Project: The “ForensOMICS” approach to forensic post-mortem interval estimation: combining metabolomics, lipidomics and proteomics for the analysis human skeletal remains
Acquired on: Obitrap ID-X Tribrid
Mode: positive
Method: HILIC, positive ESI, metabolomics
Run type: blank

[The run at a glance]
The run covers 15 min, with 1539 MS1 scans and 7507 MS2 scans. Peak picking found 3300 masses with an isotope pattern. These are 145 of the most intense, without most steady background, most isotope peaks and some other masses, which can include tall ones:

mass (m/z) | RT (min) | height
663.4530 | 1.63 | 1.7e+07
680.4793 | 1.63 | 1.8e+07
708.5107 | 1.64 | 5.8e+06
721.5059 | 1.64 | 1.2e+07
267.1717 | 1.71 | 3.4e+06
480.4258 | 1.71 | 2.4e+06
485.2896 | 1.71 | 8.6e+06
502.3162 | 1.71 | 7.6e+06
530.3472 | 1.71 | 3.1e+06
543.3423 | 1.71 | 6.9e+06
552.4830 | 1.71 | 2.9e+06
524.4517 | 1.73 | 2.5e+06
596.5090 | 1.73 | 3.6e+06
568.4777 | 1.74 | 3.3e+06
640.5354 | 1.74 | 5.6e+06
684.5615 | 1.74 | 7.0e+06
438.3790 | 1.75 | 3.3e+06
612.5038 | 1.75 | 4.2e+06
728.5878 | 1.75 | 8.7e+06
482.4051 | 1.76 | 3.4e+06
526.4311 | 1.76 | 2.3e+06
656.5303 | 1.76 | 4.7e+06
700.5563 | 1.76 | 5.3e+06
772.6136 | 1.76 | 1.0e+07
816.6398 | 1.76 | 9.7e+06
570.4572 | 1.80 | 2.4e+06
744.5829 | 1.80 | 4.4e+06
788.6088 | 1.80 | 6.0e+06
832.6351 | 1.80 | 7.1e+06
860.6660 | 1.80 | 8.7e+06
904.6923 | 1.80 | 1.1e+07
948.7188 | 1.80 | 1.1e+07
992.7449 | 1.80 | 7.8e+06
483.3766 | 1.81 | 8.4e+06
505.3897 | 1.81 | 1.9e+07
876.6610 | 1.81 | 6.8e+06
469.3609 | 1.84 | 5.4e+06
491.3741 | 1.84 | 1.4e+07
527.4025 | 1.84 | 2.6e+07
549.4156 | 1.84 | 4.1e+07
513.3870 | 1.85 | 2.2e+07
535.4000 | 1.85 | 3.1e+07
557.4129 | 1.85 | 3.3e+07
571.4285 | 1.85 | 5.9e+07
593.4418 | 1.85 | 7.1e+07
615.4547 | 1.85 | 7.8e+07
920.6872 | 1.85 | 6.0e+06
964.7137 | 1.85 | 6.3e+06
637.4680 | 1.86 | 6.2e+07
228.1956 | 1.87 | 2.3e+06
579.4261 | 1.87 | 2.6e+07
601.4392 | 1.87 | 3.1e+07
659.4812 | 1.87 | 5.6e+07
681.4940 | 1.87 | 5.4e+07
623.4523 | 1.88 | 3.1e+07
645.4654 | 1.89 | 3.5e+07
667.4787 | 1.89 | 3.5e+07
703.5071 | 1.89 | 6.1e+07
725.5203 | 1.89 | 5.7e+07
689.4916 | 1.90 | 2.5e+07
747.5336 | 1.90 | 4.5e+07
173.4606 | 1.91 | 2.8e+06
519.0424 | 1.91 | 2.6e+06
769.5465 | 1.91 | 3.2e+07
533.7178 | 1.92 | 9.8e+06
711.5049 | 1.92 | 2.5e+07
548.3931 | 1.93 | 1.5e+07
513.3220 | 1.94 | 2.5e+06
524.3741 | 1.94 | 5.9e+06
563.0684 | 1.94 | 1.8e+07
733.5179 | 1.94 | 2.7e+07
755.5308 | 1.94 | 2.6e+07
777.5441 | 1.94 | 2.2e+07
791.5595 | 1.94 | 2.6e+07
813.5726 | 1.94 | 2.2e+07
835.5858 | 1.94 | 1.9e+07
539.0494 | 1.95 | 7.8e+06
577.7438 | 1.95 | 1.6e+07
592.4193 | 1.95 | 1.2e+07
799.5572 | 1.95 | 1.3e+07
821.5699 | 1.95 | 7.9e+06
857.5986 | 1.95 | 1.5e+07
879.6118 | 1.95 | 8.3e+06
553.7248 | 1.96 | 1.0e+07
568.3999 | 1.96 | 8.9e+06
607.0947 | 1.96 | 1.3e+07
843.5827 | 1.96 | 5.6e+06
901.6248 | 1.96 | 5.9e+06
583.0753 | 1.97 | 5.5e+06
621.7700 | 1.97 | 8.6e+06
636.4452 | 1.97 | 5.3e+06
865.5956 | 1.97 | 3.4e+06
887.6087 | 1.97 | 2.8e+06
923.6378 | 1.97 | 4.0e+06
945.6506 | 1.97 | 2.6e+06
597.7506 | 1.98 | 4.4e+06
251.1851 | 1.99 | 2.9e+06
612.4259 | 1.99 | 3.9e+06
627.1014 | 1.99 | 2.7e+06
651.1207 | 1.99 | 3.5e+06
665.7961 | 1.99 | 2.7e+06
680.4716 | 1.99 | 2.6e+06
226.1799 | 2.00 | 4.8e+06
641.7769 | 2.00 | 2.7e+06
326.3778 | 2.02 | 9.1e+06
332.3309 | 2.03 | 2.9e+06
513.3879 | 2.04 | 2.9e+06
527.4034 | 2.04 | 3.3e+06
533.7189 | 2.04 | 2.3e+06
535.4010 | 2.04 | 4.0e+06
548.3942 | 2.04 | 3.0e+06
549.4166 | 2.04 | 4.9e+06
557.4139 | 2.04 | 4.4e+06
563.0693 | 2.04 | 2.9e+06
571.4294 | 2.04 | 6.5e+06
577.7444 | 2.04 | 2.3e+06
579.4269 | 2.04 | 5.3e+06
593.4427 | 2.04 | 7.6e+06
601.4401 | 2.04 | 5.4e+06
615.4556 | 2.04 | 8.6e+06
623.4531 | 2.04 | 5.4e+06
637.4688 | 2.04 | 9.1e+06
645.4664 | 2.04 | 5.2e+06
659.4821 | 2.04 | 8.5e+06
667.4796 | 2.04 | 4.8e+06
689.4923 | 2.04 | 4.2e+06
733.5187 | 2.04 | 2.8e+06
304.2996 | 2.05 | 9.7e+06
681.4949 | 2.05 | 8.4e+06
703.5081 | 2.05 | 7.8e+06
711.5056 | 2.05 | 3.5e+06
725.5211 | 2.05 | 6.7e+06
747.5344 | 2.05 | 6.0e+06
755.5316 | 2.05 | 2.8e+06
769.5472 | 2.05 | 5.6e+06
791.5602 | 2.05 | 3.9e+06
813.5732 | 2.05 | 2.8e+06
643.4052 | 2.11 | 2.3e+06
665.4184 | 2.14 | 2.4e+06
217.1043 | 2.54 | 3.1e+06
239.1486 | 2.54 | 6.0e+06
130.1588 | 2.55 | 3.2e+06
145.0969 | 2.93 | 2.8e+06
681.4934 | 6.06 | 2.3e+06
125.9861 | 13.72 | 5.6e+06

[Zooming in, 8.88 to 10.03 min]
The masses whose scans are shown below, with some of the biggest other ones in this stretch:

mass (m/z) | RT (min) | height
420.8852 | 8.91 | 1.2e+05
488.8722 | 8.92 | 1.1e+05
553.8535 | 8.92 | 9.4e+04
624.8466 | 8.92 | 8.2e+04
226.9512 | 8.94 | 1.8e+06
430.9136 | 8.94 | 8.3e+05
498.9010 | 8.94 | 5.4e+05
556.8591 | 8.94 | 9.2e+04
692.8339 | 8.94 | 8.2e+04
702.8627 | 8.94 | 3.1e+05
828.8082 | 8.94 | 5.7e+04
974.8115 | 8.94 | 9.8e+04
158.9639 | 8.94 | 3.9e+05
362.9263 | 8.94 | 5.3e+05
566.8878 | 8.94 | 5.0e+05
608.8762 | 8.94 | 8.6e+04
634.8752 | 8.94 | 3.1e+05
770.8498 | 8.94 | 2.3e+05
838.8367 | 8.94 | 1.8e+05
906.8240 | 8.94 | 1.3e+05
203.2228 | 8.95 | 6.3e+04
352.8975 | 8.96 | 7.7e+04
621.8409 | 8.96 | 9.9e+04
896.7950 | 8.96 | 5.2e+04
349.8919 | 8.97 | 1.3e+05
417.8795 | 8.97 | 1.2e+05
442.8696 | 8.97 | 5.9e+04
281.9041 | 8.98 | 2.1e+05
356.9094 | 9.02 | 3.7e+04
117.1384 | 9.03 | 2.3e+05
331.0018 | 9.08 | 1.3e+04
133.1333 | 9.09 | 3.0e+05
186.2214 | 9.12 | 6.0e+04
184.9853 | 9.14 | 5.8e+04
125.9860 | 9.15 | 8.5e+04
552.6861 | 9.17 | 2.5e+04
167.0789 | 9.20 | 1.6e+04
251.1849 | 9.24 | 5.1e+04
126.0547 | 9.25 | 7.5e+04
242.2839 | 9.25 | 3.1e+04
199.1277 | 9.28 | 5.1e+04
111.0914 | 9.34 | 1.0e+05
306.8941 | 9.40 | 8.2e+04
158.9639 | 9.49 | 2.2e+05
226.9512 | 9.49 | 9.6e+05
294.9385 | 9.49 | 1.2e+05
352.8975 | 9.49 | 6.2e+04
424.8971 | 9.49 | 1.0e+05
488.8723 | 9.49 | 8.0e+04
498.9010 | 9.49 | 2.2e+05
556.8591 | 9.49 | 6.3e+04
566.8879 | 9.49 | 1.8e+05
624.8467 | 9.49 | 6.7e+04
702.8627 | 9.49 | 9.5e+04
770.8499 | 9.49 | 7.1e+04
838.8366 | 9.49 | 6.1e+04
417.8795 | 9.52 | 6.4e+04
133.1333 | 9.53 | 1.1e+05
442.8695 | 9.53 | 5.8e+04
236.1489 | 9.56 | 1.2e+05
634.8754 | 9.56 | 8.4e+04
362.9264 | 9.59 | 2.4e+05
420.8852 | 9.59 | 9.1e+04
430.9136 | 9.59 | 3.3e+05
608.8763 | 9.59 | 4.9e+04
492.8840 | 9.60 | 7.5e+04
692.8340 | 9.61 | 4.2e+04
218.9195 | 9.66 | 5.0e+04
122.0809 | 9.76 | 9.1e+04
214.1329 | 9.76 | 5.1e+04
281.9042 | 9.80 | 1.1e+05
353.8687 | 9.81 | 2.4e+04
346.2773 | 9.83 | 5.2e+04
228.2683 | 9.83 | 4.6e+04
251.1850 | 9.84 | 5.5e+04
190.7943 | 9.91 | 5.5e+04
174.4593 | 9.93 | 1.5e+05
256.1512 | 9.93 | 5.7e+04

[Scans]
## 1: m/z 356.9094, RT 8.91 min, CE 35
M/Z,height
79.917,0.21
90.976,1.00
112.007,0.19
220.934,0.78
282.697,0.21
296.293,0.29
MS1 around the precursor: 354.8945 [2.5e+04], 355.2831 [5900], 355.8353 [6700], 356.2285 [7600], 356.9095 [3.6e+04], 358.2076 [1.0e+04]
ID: Likely inorganic or metal-containing ion.

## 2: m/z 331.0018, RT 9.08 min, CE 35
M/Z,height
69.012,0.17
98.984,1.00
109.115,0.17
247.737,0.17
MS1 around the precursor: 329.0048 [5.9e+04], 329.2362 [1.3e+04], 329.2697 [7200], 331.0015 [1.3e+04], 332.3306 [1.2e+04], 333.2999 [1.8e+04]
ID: Likely inorganic or metal-containing ion.

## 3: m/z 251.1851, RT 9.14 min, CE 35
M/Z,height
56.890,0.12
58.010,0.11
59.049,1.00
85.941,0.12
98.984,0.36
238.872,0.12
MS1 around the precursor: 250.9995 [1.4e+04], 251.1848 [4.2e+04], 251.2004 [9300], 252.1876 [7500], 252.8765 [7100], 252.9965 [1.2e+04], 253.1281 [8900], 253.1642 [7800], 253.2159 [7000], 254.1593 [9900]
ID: Best ion formula, uncertain: C12H27O5+. A better scan would help confirm this.
Structure candidates for C12H26O5 [M+H]+, most likely first:
  Tetrapropylene glycol, CC(O)COC(C)COC(C)COC(C)CO (27%)
  other (73%)

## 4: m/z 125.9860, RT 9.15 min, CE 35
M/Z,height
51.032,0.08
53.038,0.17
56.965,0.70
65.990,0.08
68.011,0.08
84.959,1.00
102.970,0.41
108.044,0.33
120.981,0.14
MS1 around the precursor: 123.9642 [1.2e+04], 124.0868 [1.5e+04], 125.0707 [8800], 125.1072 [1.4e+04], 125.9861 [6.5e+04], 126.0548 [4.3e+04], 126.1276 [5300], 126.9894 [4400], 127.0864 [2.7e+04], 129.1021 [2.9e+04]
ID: Reads as calcium adduct ion (CaC3H4NO2+).

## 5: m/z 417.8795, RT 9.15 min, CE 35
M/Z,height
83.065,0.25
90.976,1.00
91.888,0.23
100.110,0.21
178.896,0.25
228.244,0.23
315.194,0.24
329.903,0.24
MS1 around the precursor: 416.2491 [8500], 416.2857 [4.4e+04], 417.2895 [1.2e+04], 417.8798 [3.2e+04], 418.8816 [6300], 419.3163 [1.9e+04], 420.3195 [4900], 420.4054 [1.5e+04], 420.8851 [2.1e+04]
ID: Likely inorganic or metal-containing ion. A better scan would help confirm this.

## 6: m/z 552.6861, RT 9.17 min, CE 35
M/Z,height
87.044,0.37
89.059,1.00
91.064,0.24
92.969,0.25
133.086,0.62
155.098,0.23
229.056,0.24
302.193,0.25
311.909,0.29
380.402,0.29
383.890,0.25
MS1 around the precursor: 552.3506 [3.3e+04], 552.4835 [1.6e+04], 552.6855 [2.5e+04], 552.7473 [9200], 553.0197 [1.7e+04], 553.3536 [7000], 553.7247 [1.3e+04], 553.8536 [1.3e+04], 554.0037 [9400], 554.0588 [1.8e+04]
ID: Unknown. The spectrum may be mixed.

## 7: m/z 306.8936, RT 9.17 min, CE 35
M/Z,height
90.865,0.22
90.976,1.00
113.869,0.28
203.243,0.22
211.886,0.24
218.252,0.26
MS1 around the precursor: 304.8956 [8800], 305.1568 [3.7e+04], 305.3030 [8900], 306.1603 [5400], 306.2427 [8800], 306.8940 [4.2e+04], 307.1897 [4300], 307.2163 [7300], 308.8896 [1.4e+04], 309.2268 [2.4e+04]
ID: Likely inorganic or metal-containing ion.

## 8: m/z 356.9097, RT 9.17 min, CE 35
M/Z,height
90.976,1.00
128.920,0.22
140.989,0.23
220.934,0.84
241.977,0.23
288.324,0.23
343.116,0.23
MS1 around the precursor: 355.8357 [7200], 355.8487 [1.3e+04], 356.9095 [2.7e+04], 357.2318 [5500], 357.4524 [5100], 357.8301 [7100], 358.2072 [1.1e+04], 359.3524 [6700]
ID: Likely inorganic or metal-containing ion.

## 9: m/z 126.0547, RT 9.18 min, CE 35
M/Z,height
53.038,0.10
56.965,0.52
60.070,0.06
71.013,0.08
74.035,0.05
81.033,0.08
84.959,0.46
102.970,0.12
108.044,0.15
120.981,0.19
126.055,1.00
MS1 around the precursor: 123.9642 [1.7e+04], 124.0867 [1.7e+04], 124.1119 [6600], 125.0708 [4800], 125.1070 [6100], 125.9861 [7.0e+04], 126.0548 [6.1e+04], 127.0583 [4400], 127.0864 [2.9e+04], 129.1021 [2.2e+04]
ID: Composition C6H8NO2+; not identified further. A better scan would help confirm this. Some main peaks are unassigned, so the spectrum may be mixed. The spectrum may be mixed.

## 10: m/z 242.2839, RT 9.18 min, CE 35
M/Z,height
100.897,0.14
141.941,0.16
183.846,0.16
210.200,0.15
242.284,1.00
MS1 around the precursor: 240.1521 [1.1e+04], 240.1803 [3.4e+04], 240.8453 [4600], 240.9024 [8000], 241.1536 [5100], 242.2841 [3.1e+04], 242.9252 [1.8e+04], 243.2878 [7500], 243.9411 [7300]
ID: Best ion formula, uncertain: C16H36N+.

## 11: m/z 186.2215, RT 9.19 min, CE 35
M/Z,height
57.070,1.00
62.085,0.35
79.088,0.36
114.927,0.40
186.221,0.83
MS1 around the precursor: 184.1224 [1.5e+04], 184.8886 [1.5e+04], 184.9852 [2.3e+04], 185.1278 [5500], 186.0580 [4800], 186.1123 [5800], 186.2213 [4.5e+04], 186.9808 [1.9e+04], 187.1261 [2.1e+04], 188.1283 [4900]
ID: Best ion formula, uncertain: C12H28N+.

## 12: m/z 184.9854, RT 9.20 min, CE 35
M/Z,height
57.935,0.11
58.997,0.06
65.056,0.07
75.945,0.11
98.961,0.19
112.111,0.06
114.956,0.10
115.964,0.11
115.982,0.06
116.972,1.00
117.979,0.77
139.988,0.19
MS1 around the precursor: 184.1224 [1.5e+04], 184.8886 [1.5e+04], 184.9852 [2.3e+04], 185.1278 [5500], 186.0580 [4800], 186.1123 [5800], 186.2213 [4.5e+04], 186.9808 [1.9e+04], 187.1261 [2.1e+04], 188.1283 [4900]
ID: Likely inorganic or metal-containing ion.

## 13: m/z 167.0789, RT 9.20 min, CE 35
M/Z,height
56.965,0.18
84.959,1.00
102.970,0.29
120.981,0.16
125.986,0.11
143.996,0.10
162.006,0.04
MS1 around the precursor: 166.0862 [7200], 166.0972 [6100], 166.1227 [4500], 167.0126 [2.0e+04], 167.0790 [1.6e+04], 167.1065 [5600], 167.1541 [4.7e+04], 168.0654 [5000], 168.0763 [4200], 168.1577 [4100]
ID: Likely inorganic or metal-containing ion. The spectrum may be mixed.

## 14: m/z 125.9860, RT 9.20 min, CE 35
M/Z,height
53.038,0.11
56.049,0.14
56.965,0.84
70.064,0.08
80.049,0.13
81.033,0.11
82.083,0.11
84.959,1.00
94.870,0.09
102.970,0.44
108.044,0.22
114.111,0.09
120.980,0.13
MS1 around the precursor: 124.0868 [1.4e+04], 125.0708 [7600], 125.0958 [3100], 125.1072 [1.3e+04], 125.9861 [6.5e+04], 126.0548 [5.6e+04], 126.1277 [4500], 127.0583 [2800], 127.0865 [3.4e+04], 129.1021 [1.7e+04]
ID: Reads as calcium adduct ion (CaC3H4NO2+).

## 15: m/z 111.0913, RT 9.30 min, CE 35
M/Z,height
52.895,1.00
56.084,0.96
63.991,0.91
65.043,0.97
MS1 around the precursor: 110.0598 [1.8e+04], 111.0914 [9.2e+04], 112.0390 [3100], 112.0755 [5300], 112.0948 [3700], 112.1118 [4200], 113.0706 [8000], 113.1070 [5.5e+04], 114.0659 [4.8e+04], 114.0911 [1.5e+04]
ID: Best ion formula, uncertain: C6H11N2+. Possibly formed in the source. Some main peaks are unassigned, so the spectrum may be mixed.

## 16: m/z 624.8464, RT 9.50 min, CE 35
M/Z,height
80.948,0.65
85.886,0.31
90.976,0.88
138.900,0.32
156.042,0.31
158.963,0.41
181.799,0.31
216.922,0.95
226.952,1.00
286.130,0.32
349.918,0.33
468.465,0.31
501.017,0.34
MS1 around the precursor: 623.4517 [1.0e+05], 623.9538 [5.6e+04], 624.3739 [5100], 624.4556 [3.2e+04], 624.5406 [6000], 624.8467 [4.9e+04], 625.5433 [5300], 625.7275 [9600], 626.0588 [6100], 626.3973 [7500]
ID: Likely inorganic or metal-containing ion.

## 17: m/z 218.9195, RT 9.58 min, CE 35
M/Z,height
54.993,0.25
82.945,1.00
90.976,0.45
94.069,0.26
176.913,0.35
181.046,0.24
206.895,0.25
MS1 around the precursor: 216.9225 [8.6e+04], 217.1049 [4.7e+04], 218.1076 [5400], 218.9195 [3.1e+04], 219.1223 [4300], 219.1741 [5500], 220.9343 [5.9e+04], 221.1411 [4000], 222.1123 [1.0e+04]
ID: Likely inorganic or metal-containing ion.

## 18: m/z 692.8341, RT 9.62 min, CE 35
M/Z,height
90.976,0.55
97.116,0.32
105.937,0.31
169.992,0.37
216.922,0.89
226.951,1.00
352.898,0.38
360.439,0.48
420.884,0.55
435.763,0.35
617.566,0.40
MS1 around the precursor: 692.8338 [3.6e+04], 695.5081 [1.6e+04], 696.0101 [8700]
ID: Likely inorganic or metal-containing ion.

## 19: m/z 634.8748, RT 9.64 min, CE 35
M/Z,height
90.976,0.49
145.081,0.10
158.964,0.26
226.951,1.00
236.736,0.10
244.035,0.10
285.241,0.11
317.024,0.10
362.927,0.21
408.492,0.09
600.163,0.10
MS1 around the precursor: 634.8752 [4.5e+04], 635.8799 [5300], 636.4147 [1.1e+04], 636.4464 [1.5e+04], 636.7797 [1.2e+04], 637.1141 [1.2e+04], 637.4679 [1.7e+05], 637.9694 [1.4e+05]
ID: Likely salt cluster ion.

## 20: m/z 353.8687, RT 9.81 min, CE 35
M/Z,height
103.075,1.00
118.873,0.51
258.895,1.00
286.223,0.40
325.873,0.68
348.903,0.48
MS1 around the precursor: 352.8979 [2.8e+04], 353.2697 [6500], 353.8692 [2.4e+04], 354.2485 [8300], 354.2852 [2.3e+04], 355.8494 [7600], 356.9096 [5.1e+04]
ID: Likely inorganic or metal-containing ion. The spectrum may be mixed.

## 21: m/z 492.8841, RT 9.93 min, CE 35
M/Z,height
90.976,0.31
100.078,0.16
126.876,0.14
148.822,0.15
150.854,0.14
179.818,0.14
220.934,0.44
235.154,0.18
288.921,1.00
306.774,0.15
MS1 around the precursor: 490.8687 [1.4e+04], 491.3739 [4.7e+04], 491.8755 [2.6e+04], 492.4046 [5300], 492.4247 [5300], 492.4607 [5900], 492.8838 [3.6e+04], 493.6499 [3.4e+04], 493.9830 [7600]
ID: Likely inorganic or metal-containing ion.

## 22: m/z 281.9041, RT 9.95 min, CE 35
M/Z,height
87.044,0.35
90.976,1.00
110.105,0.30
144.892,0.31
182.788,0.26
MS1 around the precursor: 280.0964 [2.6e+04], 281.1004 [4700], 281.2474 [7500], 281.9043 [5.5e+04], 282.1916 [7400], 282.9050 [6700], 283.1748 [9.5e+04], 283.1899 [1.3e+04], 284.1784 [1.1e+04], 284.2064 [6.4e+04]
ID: Likely inorganic or metal-containing ion.

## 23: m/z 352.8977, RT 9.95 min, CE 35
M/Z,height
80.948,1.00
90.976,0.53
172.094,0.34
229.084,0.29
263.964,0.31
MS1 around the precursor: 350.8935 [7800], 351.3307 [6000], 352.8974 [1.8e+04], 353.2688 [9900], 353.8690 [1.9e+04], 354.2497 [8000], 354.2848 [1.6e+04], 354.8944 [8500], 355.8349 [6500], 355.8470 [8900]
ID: Likely inorganic or metal-containing ion.

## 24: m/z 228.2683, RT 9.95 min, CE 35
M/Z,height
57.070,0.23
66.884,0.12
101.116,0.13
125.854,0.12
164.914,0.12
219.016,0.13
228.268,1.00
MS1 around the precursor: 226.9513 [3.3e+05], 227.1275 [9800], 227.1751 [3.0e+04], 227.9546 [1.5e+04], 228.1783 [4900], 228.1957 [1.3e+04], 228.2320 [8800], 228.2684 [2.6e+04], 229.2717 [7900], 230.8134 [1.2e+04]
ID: Best ion formula, uncertain: C15H34N+. The spectrum may be mixed.

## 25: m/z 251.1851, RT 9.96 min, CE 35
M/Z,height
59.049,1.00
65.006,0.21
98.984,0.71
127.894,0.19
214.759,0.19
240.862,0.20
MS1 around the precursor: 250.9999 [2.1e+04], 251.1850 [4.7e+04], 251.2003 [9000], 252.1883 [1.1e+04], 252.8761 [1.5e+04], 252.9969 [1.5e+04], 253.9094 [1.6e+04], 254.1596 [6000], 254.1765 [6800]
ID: Composition C12H27O5+; not identified further. A better scan would help confirm this. Some main peaks are unassigned, so the spectrum may be mixed.

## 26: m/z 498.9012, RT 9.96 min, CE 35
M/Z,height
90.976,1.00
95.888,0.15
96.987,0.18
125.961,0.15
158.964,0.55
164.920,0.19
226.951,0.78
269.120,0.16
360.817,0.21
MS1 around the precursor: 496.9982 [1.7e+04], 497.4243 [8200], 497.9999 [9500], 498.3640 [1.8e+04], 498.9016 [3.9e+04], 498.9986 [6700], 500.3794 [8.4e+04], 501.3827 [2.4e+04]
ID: Likely salt cluster ion.

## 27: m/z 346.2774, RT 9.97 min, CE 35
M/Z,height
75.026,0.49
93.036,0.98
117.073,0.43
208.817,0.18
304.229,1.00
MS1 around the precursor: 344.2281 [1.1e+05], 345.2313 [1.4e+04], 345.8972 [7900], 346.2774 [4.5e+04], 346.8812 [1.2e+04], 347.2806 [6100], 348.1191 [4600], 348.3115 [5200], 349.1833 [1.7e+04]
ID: Ranked ion formulas (unconfirmed): C19H40NO2S+ 0.41. Precursor loses C3H6 to 304.229.

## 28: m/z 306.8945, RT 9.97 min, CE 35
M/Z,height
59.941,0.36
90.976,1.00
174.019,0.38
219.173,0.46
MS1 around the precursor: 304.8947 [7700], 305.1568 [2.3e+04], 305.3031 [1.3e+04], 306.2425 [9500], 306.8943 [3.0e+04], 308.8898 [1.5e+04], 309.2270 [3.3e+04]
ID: Likely inorganic or metal-containing ion. A better scan would help confirm this.

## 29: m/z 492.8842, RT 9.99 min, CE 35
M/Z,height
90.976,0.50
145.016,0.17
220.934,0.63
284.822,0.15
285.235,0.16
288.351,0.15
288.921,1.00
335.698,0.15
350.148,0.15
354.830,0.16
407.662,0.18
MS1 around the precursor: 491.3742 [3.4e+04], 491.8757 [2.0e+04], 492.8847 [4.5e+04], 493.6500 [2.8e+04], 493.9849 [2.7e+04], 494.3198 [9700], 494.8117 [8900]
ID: Likely inorganic or metal-containing ion.

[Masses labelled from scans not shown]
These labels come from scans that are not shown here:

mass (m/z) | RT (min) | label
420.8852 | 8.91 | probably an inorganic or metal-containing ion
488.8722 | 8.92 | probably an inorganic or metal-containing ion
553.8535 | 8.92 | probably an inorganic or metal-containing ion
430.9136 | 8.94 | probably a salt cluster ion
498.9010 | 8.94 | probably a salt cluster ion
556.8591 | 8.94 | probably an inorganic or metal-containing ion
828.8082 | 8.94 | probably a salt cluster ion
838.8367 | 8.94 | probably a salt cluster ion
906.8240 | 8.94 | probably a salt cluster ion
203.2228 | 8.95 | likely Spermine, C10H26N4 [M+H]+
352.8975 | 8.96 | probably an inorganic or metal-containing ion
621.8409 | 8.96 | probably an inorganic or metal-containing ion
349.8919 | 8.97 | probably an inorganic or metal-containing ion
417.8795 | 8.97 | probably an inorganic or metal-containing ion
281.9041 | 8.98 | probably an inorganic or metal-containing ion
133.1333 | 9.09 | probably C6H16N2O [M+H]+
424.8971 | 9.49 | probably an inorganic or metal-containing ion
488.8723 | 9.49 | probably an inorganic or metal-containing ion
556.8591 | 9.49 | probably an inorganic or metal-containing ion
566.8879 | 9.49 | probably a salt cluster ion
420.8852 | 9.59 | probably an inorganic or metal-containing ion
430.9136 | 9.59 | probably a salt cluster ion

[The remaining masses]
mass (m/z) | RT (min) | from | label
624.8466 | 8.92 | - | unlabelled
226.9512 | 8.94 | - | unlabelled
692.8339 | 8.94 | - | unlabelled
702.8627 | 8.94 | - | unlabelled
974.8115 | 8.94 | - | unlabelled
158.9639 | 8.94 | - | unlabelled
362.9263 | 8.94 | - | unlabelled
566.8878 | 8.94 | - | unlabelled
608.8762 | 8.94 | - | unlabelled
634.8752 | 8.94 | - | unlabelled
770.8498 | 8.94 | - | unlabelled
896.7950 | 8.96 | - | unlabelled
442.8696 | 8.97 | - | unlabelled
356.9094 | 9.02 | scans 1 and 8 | probably an inorganic or metal-containing ion
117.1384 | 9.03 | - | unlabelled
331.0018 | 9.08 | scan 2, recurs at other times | probably an inorganic or metal-containing ion (perhaps background, or a peak's tail)
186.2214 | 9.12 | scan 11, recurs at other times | tentatively C12H28N+ (perhaps background, or a peak's tail)
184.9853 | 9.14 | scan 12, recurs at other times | probably an inorganic or metal-containing ion (perhaps background, or a peak's tail)
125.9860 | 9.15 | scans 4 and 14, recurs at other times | probably a calcium adduct ion (perhaps background, or a peak's tail)
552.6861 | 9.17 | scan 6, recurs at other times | unlabelled (perhaps background, or a peak's tail)
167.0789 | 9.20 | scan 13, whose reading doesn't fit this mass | unlabelled
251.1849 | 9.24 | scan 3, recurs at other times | tentatively C12H27O5+ (perhaps background, or a peak's tail)
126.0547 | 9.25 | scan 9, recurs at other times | probably C6H8NO2+ (the spectrum may be mixed) (perhaps background, or a peak's tail)
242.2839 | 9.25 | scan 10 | tentatively C16H36N+
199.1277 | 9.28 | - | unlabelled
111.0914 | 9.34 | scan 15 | tentatively C6H11N2+ (the spectrum may be mixed)
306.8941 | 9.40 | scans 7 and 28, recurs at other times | probably an inorganic or metal-containing ion (perhaps background, or a peak's tail)
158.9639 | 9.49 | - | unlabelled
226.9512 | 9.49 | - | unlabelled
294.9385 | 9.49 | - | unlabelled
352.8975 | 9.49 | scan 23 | probably an inorganic or metal-containing ion
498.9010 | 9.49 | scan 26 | probably a salt cluster ion
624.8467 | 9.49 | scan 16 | probably an inorganic or metal-containing ion
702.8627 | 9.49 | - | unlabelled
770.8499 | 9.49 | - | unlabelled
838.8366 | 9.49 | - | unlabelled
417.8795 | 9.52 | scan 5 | probably an inorganic or metal-containing ion
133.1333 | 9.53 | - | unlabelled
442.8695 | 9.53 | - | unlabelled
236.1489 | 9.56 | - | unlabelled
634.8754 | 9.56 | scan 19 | probably a salt cluster ion
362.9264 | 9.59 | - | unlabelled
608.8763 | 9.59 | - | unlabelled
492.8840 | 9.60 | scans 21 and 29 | probably an inorganic or metal-containing ion
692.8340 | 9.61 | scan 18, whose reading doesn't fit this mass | unlabelled
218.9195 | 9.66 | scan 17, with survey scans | probably an isotope peak of 216.9224
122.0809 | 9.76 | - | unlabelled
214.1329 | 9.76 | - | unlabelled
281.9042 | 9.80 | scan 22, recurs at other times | probably an inorganic or metal-containing ion (perhaps background, or a peak's tail)
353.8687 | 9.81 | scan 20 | probably an inorganic or metal-containing ion
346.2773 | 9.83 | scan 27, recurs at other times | unlabelled (perhaps background, or a peak's tail)
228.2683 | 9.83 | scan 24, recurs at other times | tentatively C15H34N+ (the spectrum may be mixed) (perhaps background, or a peak's tail)
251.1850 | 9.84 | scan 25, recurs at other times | probably C12H27O5+ (the spectrum may be mixed) (perhaps background, or a peak's tail)
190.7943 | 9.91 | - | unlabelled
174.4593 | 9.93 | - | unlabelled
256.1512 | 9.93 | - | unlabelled